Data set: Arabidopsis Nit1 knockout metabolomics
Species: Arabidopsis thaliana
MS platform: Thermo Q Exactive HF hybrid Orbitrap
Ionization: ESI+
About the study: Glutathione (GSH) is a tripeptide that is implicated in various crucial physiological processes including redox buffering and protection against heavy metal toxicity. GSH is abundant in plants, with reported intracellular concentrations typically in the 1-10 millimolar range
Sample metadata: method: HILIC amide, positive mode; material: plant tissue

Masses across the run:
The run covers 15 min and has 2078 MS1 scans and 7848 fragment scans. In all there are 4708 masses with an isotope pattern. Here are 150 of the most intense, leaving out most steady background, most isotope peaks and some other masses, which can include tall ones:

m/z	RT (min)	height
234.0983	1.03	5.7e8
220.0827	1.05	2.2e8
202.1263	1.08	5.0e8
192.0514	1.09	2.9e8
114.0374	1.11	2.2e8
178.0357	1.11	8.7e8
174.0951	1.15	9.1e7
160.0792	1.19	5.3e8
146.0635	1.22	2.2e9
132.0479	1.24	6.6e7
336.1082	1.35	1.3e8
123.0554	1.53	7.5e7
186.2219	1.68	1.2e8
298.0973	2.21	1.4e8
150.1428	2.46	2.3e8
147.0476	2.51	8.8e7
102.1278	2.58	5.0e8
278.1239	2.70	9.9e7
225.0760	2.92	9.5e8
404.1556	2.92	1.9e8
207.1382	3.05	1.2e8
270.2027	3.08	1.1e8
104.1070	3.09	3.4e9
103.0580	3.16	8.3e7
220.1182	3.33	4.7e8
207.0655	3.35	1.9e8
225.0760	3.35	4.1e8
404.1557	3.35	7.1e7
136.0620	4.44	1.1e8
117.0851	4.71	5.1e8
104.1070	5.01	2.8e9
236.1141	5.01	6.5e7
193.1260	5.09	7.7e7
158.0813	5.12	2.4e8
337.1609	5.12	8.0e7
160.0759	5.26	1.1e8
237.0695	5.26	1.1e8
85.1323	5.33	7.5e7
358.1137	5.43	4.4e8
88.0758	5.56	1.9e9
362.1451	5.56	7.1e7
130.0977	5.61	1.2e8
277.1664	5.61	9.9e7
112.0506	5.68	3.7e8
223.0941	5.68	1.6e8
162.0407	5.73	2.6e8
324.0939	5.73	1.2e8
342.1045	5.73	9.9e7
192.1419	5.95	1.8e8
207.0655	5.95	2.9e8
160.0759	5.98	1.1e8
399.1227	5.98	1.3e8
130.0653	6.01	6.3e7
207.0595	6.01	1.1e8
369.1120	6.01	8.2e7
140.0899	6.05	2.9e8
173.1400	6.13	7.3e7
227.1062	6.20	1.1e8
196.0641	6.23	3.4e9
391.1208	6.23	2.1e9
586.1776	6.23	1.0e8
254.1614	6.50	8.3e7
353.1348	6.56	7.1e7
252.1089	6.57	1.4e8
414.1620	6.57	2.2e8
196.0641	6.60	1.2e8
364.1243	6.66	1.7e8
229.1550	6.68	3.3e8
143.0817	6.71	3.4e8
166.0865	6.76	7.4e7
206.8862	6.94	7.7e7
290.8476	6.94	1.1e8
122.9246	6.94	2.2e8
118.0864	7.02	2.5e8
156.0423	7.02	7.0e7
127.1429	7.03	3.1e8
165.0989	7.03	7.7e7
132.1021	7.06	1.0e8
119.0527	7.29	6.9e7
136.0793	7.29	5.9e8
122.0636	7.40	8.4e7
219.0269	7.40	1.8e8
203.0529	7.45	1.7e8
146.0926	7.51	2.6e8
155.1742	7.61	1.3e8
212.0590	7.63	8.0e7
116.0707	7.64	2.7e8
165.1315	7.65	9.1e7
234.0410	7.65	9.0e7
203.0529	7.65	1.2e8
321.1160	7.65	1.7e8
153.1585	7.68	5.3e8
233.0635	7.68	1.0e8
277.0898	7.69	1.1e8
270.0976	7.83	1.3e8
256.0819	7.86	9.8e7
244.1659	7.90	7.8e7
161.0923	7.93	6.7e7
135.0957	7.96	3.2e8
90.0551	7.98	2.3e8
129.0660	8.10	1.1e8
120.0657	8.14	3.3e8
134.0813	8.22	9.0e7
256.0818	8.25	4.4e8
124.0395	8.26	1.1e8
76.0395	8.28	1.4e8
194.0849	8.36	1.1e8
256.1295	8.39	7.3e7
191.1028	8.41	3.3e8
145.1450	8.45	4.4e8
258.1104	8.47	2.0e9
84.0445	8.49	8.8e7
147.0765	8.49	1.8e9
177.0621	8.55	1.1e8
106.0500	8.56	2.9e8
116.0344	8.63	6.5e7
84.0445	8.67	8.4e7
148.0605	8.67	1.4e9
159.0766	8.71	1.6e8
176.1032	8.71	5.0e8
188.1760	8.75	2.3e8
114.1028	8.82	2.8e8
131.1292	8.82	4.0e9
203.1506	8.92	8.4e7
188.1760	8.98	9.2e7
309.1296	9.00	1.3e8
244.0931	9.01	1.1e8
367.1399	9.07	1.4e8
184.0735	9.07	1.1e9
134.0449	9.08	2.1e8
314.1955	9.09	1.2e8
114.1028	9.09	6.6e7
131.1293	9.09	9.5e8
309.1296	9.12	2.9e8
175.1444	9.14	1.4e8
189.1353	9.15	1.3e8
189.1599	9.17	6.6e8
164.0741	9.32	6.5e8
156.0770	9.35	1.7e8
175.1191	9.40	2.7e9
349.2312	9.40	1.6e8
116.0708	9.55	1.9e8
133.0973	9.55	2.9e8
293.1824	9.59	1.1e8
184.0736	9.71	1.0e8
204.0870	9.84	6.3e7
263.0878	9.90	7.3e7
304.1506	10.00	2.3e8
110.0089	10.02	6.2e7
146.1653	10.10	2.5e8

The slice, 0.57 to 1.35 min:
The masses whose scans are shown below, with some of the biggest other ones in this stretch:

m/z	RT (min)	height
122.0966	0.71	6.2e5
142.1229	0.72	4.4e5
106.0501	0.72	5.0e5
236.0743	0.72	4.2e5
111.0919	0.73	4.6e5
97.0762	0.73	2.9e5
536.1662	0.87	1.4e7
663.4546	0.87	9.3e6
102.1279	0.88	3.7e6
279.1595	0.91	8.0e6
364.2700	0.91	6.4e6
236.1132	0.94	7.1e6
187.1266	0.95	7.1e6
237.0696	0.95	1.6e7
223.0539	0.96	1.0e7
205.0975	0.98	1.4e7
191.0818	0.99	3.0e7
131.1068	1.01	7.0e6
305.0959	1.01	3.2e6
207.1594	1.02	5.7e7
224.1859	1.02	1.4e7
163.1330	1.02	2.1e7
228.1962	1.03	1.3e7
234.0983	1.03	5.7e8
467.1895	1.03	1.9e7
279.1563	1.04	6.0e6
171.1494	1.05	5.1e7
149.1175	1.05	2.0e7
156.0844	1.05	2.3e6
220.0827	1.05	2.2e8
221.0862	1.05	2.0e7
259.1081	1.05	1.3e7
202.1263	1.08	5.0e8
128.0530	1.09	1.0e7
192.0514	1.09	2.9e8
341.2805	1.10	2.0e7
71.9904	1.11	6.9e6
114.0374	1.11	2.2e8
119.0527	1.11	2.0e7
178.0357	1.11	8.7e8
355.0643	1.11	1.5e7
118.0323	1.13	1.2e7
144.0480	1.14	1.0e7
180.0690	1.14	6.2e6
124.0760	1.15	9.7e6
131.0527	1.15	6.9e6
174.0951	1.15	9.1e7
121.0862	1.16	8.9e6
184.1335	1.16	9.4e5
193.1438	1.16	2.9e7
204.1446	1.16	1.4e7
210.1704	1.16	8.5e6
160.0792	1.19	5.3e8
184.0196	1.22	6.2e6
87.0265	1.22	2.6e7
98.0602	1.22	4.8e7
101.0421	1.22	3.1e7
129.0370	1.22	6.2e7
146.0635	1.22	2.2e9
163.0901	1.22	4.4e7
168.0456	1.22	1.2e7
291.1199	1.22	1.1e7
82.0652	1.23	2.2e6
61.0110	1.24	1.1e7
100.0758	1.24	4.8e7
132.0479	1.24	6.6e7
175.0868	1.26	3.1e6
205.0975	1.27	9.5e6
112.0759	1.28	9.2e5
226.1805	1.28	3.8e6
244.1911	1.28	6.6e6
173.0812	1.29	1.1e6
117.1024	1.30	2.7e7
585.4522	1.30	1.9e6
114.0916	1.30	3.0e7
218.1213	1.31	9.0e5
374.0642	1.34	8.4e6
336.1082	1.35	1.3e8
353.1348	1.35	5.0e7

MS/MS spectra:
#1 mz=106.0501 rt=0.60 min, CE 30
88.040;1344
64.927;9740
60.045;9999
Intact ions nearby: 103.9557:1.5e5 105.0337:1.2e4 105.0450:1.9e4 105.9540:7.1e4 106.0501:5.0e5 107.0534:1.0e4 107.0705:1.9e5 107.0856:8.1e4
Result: Ion C3H8NO3+, likely [M+H]+ of C3H7NO3; structure open. Confidence 0.97. Likely class: Carboxylic acids and derivatives.
Possible structures for C3H7NO3 [M+H]+ (probability):
- SERINE, NC(CO)C(=O)O 0.40
- other 0.60
Annotated peaks:
- 60.045 C2H6NO+ (CH2O2 lost)
- 88.040 C3H6NO2+ (H2O lost)

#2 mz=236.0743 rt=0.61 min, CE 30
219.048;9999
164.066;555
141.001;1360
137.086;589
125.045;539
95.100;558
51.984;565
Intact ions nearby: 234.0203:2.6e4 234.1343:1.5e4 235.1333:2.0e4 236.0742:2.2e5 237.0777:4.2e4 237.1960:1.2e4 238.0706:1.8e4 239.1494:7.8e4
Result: Likely Diphenylsulfone, O=S(=O)(c1ccccc1)c1ccccc1 or a close isomer (C12H10O2S, [M+NH4]+). Confidence 0.78.
Possible structures for C12H10O2S [M+NH4]+ (probability):
- Diphenylsulfone, O=S(=O)(c1ccccc1)c1ccccc1 0.43
- other 0.57
Annotated peaks:
- 141.001 C6H5O2S+ (C6H9N lost)
- 219.048 C12H11O2S+ (NH3 lost)

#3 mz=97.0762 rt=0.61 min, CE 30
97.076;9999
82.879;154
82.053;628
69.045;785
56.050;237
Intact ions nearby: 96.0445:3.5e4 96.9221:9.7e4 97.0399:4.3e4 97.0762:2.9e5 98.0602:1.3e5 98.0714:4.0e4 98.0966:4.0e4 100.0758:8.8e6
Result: The ion is C5H9N2+. Confidence 1.00.
Annotated peaks:
- 56.050 C3H6N+ (C2H3N lost)
- 69.045 C3H5N2+ (C2H4 lost)
- 97.076 precursor

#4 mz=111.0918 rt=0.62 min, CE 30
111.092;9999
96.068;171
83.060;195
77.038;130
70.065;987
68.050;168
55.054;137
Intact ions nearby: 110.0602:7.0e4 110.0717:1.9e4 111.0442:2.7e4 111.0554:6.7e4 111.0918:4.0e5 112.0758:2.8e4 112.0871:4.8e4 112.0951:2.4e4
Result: The ion is C6H11N2+. Confidence 1.00.
Annotated peaks:
- 55.054 C4H7+ (C2H4N2 lost)
- 68.050 C4H6N+ (C2H5N lost)
- 70.065 C4H8N+ (C2H3N lost)
- 83.060 C4H7N2+ (C2H4 lost)
- 111.092 precursor

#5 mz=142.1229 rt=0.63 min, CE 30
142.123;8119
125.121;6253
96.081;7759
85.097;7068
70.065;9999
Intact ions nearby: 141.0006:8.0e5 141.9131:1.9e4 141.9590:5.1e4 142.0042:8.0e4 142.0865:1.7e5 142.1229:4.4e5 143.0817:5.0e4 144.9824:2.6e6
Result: The ion is C8H16NO+. Confidence 0.98.
Annotated peaks:
- 70.065 C4H8N+ (C4H8O lost)
- 96.081 C6H10N+ (C2H6O lost)
- 142.123 precursor

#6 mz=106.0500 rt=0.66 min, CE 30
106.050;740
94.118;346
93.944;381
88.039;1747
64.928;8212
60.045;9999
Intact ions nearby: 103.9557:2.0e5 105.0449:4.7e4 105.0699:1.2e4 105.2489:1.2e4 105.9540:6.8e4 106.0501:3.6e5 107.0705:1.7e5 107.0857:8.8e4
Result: Ion C3H8NO3+, likely [M+H]+ of C3H7NO3; structure open. Confidence 0.97. Likely class: Carboxylic acids and derivatives.
Possible structures for C3H7NO3 [M+H]+ (probability):
- SERINE, NC(CO)C(=O)O 0.40
- other 0.60
Annotated peaks:
- 60.045 C2H6NO+ (CH2O2 lost)
- 88.039 C3H6NO2+ (H2O lost)
- 106.050 precursor

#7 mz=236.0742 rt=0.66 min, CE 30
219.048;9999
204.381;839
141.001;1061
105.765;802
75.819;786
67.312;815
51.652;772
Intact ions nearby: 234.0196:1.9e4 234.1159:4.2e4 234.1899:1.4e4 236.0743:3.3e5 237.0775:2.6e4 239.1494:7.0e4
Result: Diphenylsulfone, O=S(=O)(c1ccccc1)c1ccccc1; C12H10O2S, [M+NH4]+. No standard was run. Confidence 0.95. Likely class: Benzene and substituted derivatives.
Possible structures for C12H10O2S [M+NH4]+ (probability):
- Diphenylsulfone, O=S(=O)(c1ccccc1)c1ccccc1 0.95
- other 0.05
Annotated peaks:
- 141.001 C6H5O2S+ (piece *S(=O)(=O)c1ccccc1)
- 219.048 C12H11O2S+ (NH3 lost)

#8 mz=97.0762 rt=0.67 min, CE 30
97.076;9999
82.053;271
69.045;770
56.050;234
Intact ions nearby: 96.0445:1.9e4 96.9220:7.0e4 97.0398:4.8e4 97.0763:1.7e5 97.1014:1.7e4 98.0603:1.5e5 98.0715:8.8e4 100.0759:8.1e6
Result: The ion is C5H9N2+. Confidence 1.00.
Annotated peaks:
- 56.050 C3H6N+ (C2H3N lost)
- 69.045 C3H5N2+ (C2H4 lost)
- 97.076 precursor

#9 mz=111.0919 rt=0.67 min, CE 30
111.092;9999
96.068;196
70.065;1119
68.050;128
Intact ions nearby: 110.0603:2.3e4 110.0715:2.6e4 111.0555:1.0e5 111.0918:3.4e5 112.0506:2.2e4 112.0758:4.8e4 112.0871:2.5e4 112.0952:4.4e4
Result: The ion is C6H11N2+. Confidence 1.00.
Annotated peaks:
- 68.050 C4H6N+ (C2H5N lost)
- 70.065 C4H8N+ (C2H3N lost)
- 111.092 precursor

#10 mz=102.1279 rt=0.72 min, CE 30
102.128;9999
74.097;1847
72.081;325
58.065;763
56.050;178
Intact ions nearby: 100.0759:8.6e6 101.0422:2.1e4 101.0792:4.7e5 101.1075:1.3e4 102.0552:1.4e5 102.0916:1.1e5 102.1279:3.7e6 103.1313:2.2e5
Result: Ion C6H16N+, likely [M+H]+ of C6H15N; structure open. Confidence 0.92. Likely class: Organonitrogen compounds.
Possible structures for C6H15N [M+H]+ (probability):
- Triethylamine, CCN(CC)CC 0.45
- other 0.55
Annotated peaks:
- 58.065 C3H8N+ (C3H8 lost)
- 72.081 C4H10N+ (C2H6 lost)
- 74.097 C4H12N+ (C2H4 lost)
- 102.128 precursor

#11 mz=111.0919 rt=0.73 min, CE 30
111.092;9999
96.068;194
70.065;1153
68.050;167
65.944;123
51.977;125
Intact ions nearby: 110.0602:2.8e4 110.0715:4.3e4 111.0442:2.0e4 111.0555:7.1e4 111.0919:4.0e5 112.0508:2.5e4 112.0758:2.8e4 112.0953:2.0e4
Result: The ion is C6H11N2+. Confidence 0.99.
Annotated peaks:
- 68.050 C4H6N+ (C2H5N lost)
- 70.065 C4H8N+ (C2H3N lost)
- 111.092 precursor

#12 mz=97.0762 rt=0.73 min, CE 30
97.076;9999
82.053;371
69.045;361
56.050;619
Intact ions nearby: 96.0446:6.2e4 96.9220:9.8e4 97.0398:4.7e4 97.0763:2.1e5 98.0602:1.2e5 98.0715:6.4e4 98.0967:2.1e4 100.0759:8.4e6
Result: The ion is C5H9N2+. Confidence 1.00.
Annotated peaks:
- 56.050 C3H6N+ (C2H3N lost)
- 69.045 C3H5N2+ (C2H4 lost)
- 97.076 precursor

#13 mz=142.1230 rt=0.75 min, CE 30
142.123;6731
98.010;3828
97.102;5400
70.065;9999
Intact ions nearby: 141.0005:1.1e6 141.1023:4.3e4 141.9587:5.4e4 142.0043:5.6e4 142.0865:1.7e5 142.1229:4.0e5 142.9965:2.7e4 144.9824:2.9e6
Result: The ion is C8H16NO+. May be an in-source fragment. Confidence 0.98.
Annotated peaks:
- 70.065 C4H8N+ (C4H8O lost)
- 97.102 C7H13+ (CH3NO lost)
- 142.123 precursor

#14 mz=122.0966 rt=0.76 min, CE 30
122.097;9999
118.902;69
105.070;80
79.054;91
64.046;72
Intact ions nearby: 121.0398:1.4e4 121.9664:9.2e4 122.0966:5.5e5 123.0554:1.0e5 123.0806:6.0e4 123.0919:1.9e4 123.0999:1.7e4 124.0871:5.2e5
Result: The ion is C8H12N+. Confidence 1.00.
Annotated peaks:
- 79.054 C6H7+ (C2H5N lost)
- 105.070 C8H9+ (NH3 lost)
- 122.097 precursor

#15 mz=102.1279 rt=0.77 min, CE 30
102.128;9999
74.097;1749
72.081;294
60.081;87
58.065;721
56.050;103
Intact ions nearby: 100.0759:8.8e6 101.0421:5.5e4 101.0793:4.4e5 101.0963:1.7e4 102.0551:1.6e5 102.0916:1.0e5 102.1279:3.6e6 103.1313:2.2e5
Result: Ion C6H16N+, likely [M+H]+ of C6H15N; structure open. Confidence 0.92. Likely class: Organonitrogen compounds.
Possible structures for C6H15N [M+H]+ (probability):
- Triethylamine, CCN(CC)CC 0.45
- other 0.55
Annotated peaks:
- 58.065 C3H8N+ (C3H8 lost)
- 60.081 C3H10N+ (C3H6 lost)
- 72.081 C4H10N+ (C2H6 lost)
- 74.097 C4H12N+ (C2H4 lost)
- 102.128 precursor

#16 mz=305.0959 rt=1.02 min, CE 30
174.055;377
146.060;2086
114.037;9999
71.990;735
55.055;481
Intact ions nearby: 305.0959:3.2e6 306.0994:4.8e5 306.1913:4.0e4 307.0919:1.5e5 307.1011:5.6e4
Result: Ion C15H17N2O3S+, likely [M+H]+ of C15H16N2O3S; structure open. Confidence 0.95.
Possible structures for C15H16N2O3S [M+H]+ (probability):
- O=C(Cc1c[nH]c2ccc(O)cc12)OCCCCN=C=S (in silico) 0.15
- other 0.85
Annotated peaks:
- 55.055 C4H7+
- 71.990 C2H2NS+
- 114.037 C5H8NS+ (C10H9NO3 lost)
- 146.060 C9H8NO+ (C6H9NO2S lost)

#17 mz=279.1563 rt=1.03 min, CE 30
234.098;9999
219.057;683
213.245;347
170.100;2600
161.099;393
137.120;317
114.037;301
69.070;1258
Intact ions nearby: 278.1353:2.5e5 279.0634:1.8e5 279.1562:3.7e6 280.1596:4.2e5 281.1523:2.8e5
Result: Formula C12H26N2OS2 ([M+H]+), rings plus double bonds: 1. No structure assigned.
Annotated peaks:
- 69.070 C5H9+
- 170.100 C9H16NS+
- 234.098 C10H20NOS2+ (C2H7N lost)

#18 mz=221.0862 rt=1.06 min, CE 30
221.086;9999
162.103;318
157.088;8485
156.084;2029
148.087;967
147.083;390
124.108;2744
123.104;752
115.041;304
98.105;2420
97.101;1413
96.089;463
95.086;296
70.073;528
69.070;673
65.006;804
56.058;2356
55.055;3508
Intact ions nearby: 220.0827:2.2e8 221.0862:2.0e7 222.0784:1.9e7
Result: The ion is C9H18NOS2+. The selected precursor is its M+1 isotope peak.

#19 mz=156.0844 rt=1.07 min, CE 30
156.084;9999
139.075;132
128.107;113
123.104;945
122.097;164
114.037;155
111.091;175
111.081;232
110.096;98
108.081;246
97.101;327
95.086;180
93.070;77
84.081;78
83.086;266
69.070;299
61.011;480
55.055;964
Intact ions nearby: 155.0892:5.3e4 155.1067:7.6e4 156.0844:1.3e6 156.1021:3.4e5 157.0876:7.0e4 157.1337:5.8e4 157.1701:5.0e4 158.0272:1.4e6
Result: The ion is C8H14NS+. Confidence 0.98. Likely class: Isothiocyanates. May be an in-source fragment.
Annotated peaks:
- 55.055 C4H7+ (C4H7NS lost)
- 61.011 C2H5S+ (C6H9N lost)
- 69.070 C5H9+ (C3H5NS lost)
- 83.086 C6H11+ (C2H3NS lost)
- 84.081 C5H10N+ (C3H4S lost)
- 93.070 C7H9+ (CH5NS lost)
- 95.086 C7H11+ (CH3NS lost)
- 97.101 C7H13+ (CHNS lost)
- 108.081 C7H10N+ (CH4S lost)
- 110.096 C7H12N+ (CH2S lost)
- 114.037 C5H8NS+ (C3H6 lost)
- 122.097 C8H12N+ (H2S lost)
- 156.084 precursor

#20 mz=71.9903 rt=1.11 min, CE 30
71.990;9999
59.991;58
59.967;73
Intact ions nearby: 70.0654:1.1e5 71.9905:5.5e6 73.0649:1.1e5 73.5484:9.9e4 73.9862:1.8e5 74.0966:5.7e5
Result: The ion is C2H2NS+. May be an in-source fragment.

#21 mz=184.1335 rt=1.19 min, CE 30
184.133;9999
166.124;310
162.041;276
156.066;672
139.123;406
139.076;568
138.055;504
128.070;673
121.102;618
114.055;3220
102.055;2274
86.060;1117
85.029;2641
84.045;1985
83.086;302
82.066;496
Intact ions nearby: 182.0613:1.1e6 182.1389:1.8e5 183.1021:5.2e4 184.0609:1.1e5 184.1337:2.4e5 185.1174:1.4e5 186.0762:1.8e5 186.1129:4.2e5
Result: The ion is C10H18NO2+. Confidence 0.94.
Annotated peaks:
- 82.066 C5H8N+ (C5H10O2 lost)
- 83.086 C6H11+ (C4H7NO2 lost)
- 84.045 C4H6NO+ (C6H12O lost)
- 85.029 C4H5O2+ (C6H13N lost)
- 86.060 C4H8NO+ (C6H10O lost)
- 102.055 C4H8NO2+ (C6H10 lost)
- 114.055 C5H8NO2+ (C5H10 lost)
- 121.102 C9H13+ (CH5NO2 lost)
- 128.070 C6H10NO2+ (C4H8 lost)
- 139.076 C8H11O2+ (C2H7N lost)
- 184.133 precursor

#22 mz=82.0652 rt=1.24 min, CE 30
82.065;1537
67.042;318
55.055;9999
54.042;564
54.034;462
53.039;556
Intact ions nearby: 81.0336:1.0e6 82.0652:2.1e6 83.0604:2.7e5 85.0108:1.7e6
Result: The ion is C5H8N+. Confidence 1.00. Likely class: Organonitrogen compounds. May be an in-source fragment.
Annotated peaks:
- 53.039 C4H5+ (CH3N lost)
- 54.034 C3H4N+ (C2H4 lost)
- 55.055 C4H7+ (HCN lost)
- 82.065 precursor

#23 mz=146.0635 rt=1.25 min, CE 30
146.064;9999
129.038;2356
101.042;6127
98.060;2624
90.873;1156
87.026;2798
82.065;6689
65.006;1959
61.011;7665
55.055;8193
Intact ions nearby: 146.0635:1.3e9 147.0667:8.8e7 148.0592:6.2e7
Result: The ion is C6H12NOS+. Confidence 1.00. Likely class: Sulfoxides.
Annotated peaks:
- 55.055 C4H7+ (C2H5NOS lost)
- 61.011 C2H5S+ (C4H7NO lost)
- 65.006 CH5OS+ (C5H7N lost)
- 82.065 C5H8N+ (CH4OS lost)
- 87.026 C4H7S+ (C2H5NO lost)
- 98.060 C5H8NO+ (CH4S lost)
- 101.042 C5H9S+ (CH3NO lost)
- 129.038 C6H9OS+ (NH3 lost)
- 146.064 precursor

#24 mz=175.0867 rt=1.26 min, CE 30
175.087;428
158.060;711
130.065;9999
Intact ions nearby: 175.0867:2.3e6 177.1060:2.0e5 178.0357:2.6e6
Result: Ion C10H11N2O+, likely [M+H]+ of C10H10N2O; structure open. Confidence 0.99. Likely class: Indoles and derivatives.
Annotated peaks:
- 130.065 C9H8N+ (CH3NO lost)
- 158.060 C10H8NO+ (NH3 lost)
- 175.087 precursor

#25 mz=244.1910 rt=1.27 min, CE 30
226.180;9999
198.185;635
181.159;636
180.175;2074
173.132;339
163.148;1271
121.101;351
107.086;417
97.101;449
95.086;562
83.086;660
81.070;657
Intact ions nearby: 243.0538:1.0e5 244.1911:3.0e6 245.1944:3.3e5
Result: Ion C13H26NO3+, likely [M+H]+ of C13H25NO3; structure open. Confidence 0.99. Likely class: Fatty Acyls.
Possible structures for C13H25NO3 [M+H]+ (probability):
- 13-amino-13-oxotridecanoic acid, NC(=O)CCCCCCCCCCCC(=O)O (in silico) 0.21
- other 0.79
Annotated peaks:
- 81.070 C6H9+ (C7H17NO3 lost)
- 83.086 C6H11+ (C7H15NO3 lost)
- 95.086 C7H11+ (C6H15NO3 lost)
- 97.101 C7H13+ (C6H13NO3 lost)
- 107.086 C8H11+
- 163.148 C12H19+
- 180.175 C12H22N+ (CH2O2 + H2O lost)
- 181.159 C12H21O+ (CH5NO2 lost)
- 198.185 C12H24NO+ (CH2O2 lost)
- 226.180 C13H24NO2+ (H2O lost)

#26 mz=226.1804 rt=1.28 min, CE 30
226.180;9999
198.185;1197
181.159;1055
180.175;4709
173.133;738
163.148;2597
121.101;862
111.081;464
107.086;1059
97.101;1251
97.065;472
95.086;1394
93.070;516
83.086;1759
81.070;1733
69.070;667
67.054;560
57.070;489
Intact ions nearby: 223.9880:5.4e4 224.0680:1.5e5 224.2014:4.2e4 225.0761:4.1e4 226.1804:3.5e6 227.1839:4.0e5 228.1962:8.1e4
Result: Elutes with scan 25, and the two masses fit one molecule, C13H25NO3, as [M+H]+ there and [M+H-H2O]+ here. So this ion is probably C13H24NO2+.
Annotated peaks:
- 57.070 C4H9+ (C9H15NO2 lost)
- 67.054 C5H7+ (C8H17NO2 lost)
- 69.070 C5H9+ (C8H15NO2 lost)
- 81.070 C6H9+ (C7H15NO2 lost)
- 83.086 C6H11+ (C7H13NO2 lost)
- 93.070 C7H9+ (C6H15NO2 lost)
- 95.086 C7H11+ (C6H13NO2 lost)
- 97.065 C6H9O+ (C7H15NO lost)
- 97.101 C7H13+ (C6H11NO2 lost)
- 107.086 C8H11+ (C5H13NO2 lost)
- 111.081 C7H11O+ (C6H13NO lost)
- 121.101 C9H13+ (C4H11NO2 lost)
- 163.148 C12H19+ (CH5NO2 lost)
- 173.133 C13H17+ (2 H2O + NH3 lost)
- 180.175 C12H22N+ (CH2O2 lost)
- 181.159 C12H21O+ (CH3NO lost)
- 198.185 C12H24NO+ (CO lost)
- 226.180 precursor

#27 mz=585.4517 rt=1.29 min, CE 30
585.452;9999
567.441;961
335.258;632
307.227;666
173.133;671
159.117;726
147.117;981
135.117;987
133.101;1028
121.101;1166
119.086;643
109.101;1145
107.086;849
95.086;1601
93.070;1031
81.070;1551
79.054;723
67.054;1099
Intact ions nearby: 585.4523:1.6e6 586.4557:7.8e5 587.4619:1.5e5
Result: The ion is C37H61O5+. Confidence 0.96.
Annotated peaks:
- 67.054 C5H7+
- 79.054 C6H7+
- 81.070 C6H9+
- 93.070 C7H9+
- 95.086 C7H11+
- 107.086 C8H11+
- 109.101 C8H13+
- 119.086 C9H11+
- 121.101 C9H13+
- 133.101 C10H13+
- 135.117 C10H15+
- 147.117 C11H15+
- 159.117 C12H15+
- 173.133 C13H17+
- 307.227 C19H31O3+
- 335.258 C21H35O3+
- 567.441 C37H59O4+ (H2O lost)
- 585.452 precursor

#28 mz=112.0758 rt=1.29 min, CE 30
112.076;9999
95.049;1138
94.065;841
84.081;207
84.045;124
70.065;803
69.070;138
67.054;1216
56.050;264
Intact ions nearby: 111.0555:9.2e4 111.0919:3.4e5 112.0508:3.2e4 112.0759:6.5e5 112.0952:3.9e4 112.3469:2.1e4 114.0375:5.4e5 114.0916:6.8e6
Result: The ion is C6H10NO+. Confidence 1.00.
Annotated peaks:
- 56.050 C3H6N+ (C3H4O lost)
- 67.054 C5H7+ (CH3NO lost)
- 69.070 C5H9+ (HNCO lost)
- 70.065 C4H8N+ (C2H2O lost)
- 84.045 C4H6NO+ (C2H4 lost)
- 84.081 C5H10N+ (CO lost)
- 94.065 C6H8N+ (H2O lost)
- 95.049 C6H7O+ (NH3 lost)
- 112.076 precursor

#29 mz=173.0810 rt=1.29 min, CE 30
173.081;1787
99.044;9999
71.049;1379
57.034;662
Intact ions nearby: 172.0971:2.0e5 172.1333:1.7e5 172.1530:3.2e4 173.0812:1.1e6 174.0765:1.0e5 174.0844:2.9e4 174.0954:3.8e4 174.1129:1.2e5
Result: Tentative composition C8H13O4+. Confidence 0.69.
Annotated peaks:
- 57.034 C3H5O+ (C5H8O3 lost)
- 71.049 C4H7O+ (C4H6O3 lost)
- 99.044 C5H7O2+ (C3H6O2 lost)
- 173.081 precursor

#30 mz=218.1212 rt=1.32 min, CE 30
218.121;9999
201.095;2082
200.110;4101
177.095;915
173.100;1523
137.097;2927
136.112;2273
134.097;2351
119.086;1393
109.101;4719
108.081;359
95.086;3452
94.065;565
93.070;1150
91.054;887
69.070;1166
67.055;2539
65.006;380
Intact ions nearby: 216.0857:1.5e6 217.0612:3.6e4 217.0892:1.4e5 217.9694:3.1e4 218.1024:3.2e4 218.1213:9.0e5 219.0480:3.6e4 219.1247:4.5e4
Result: The ion is C10H20NO2S+. Confidence 0.97.
Annotated peaks:
- 65.006 CH5OS+ (C9H15NO lost)
- 67.055 C5H7+ (C5H13NO2S lost)
- 69.070 C5H9+ (C5H11NO2S lost)
- 91.054 C7H7+
- 93.070 C7H9+
- 94.065 C6H8N+
- 95.086 C7H11+ (C3H9NO2S lost)
- 108.081 C7H10N+
- 109.101 C8H13+ (C2H7NO2S lost)
- 119.086 C9H11+
- 134.097 C9H12N+
- 136.112 C9H14N+
- 137.097 C9H13O+
- 173.100 C9H17OS+ (CH3NO lost)
- 177.095 C8H17O2S+ (C2H3N lost)
- 200.110 C10H18NOS+ (H2O lost)
- 201.095 C10H17O2S+ (NH3 lost)
- 218.121 precursor

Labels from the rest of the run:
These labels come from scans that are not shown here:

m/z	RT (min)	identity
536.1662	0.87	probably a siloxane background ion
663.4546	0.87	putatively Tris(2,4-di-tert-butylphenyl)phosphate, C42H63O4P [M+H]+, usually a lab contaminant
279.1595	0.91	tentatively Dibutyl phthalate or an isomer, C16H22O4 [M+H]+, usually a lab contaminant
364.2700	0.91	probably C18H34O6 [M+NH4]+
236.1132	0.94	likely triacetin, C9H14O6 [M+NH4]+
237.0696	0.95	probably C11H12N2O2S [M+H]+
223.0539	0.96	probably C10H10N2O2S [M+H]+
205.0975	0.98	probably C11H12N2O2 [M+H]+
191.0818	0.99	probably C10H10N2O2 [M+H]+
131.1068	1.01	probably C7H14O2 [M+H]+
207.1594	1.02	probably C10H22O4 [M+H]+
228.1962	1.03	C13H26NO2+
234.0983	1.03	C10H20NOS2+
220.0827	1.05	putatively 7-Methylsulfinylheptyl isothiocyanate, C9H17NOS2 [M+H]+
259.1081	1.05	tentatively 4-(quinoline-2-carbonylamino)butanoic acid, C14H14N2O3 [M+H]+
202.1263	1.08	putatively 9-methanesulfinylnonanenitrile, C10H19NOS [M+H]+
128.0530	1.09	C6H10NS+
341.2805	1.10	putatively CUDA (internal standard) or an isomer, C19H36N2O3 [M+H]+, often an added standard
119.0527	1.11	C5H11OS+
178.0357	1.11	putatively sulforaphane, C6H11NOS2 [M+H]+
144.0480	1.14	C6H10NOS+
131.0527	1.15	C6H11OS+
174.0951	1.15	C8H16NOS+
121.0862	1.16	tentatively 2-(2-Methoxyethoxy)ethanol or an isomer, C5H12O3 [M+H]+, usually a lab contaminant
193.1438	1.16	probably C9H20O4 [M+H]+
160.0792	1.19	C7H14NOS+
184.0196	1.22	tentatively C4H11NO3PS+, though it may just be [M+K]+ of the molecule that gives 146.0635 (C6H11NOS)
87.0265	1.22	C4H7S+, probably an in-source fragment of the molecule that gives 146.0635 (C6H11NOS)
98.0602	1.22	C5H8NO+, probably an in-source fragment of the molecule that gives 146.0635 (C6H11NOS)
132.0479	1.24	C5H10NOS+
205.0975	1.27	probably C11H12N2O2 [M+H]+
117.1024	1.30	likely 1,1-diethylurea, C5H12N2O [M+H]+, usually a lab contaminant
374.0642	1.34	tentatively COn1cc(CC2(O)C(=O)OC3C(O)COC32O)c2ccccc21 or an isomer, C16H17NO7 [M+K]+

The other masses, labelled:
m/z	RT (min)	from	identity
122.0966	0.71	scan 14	C8H12N+
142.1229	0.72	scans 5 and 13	C8H16NO+
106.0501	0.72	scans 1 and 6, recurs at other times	probably C3H7NO3 [M+H]+ (perhaps background, or a peak's tail)
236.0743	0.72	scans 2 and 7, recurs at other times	likely Diphenylsulfone or an isomer, C12H10O2S [M+NH4]+, usually a lab contaminant (perhaps background, or a peak's tail)
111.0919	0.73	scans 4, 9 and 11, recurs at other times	C6H11N2+ (perhaps background, or a peak's tail)
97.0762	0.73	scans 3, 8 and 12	C5H9N2+
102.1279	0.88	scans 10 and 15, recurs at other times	probably C6H15N [M+H]+ (perhaps background, or a peak's tail)
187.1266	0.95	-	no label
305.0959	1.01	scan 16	probably C15H16N2O3S [M+H]+
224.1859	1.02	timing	probably [M+NH4]+ of the molecule that gives 207.1594 (C10H22O4)
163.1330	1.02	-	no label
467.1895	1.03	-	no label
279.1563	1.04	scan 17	probably C12H26N2OS2 [M+H]+
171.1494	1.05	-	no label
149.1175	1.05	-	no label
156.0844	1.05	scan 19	C8H14NS+
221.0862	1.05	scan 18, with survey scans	probably an isotope peak of 220.0827
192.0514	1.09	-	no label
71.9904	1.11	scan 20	probably C2H2NS+
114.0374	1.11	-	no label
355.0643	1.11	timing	probably [2M+H]+ of the molecule that gives 178.0357 (putatively sulforaphane)
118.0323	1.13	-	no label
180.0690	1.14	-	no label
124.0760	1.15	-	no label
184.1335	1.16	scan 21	C10H18NO2+
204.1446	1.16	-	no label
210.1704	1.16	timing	probably [M+NH4]+ of the molecule that gives 193.1438 (C9H20O4)
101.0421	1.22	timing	probably an in-source fragment of the molecule that gives 146.0635 (C6H11NOS)
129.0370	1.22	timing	probably [M+H-NH3]+ of the molecule that gives 146.0635 (C6H11NOS)
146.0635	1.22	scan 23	C6H12NOS+, which with 168.0456, 163.0901, 291.1199, 129.0370, 61.0110, 82.0652, 87.0265, 98.0602 and 101.0421 fits [M+H]+ of C6H11NOS
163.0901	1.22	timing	probably [M+NH4]+ of the molecule that gives 146.0635 (C6H11NOS)
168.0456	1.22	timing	probably [M+Na]+ of the molecule that gives 146.0635 (C6H11NOS)
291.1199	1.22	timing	probably [2M+H]+ of the molecule that gives 146.0635 (C6H11NOS)
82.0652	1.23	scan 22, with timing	C5H8N+, probably an in-source fragment of the molecule that gives 146.0635 (C6H11NOS)
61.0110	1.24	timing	probably an in-source fragment of the molecule that gives 146.0635 (C6H11NOS)
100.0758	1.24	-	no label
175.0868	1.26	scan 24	probably C10H10N2O [M+H]+
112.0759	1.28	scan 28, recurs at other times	C6H10NO+ (perhaps background, or a peak's tail)
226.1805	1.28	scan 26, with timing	probably [M+H-H2O]+ of the molecule that gives 244.1911 (C13H25NO3)
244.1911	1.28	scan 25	probably C13H25NO3 [M+H]+
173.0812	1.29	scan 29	tentatively C8H13O4+
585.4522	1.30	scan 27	C37H61O5+
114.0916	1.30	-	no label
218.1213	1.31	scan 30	C10H20NO2S+
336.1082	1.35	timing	probably [M+H]+ of the molecule that gives 374.0642 (tentatively COn1cc(CC2(O)C(=O)OC3C(O)COC32O)c2ccccc21 or an isomer)
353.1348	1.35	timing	probably [M+NH4]+ of the molecule that gives 374.0642 (tentatively COn1cc(CC2(O)C(=O)OC3C(O)COC32O)c2ccccc21 or an isomer)

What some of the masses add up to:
- At 1.02 min, 2 masses probably come from one molecule, C10H22O4: 207.1594 [M+H]+ and 224.1859 [M+NH4]+.
- At 1.11 min, 2 masses probably come from one molecule, putatively sulforaphane (C6H11NOS2): 178.0357 [M+H]+ and 355.0643 [2M+H]+.
- At 1.16 min, 2 masses probably come from one molecule, C9H20O4: 193.1438 [M+H]+ and 210.1704 [M+NH4]+.
- At 1.22 min, 10 masses probably come from one molecule, C6H11NOS: 146.0635 [M+H]+, 168.0456 [M+Na]+, 163.0901 [M+NH4]+, 291.1199 [2M+H]+, 129.0370 [M+H-NH3]+, 61.0110 fragment, 82.0652 fragment, 87.0265 fragment, 98.0602 fragment and 101.0421 fragment.
- At 1.28 min, 2 masses probably come from one molecule, C13H25NO3: 244.1911 [M+H]+ and 226.1805 [M+H-H2O]+.
- At 1.34 min, 3 masses probably come from one molecule, tentatively COn1cc(CC2(O)C(=O)OC3C(O)COC32O)c2ccccc21 or an isomer (C16H17NO7): 374.0642 [M+K]+, 336.1082 [M+H]+ and 353.1348 [M+NH4]+.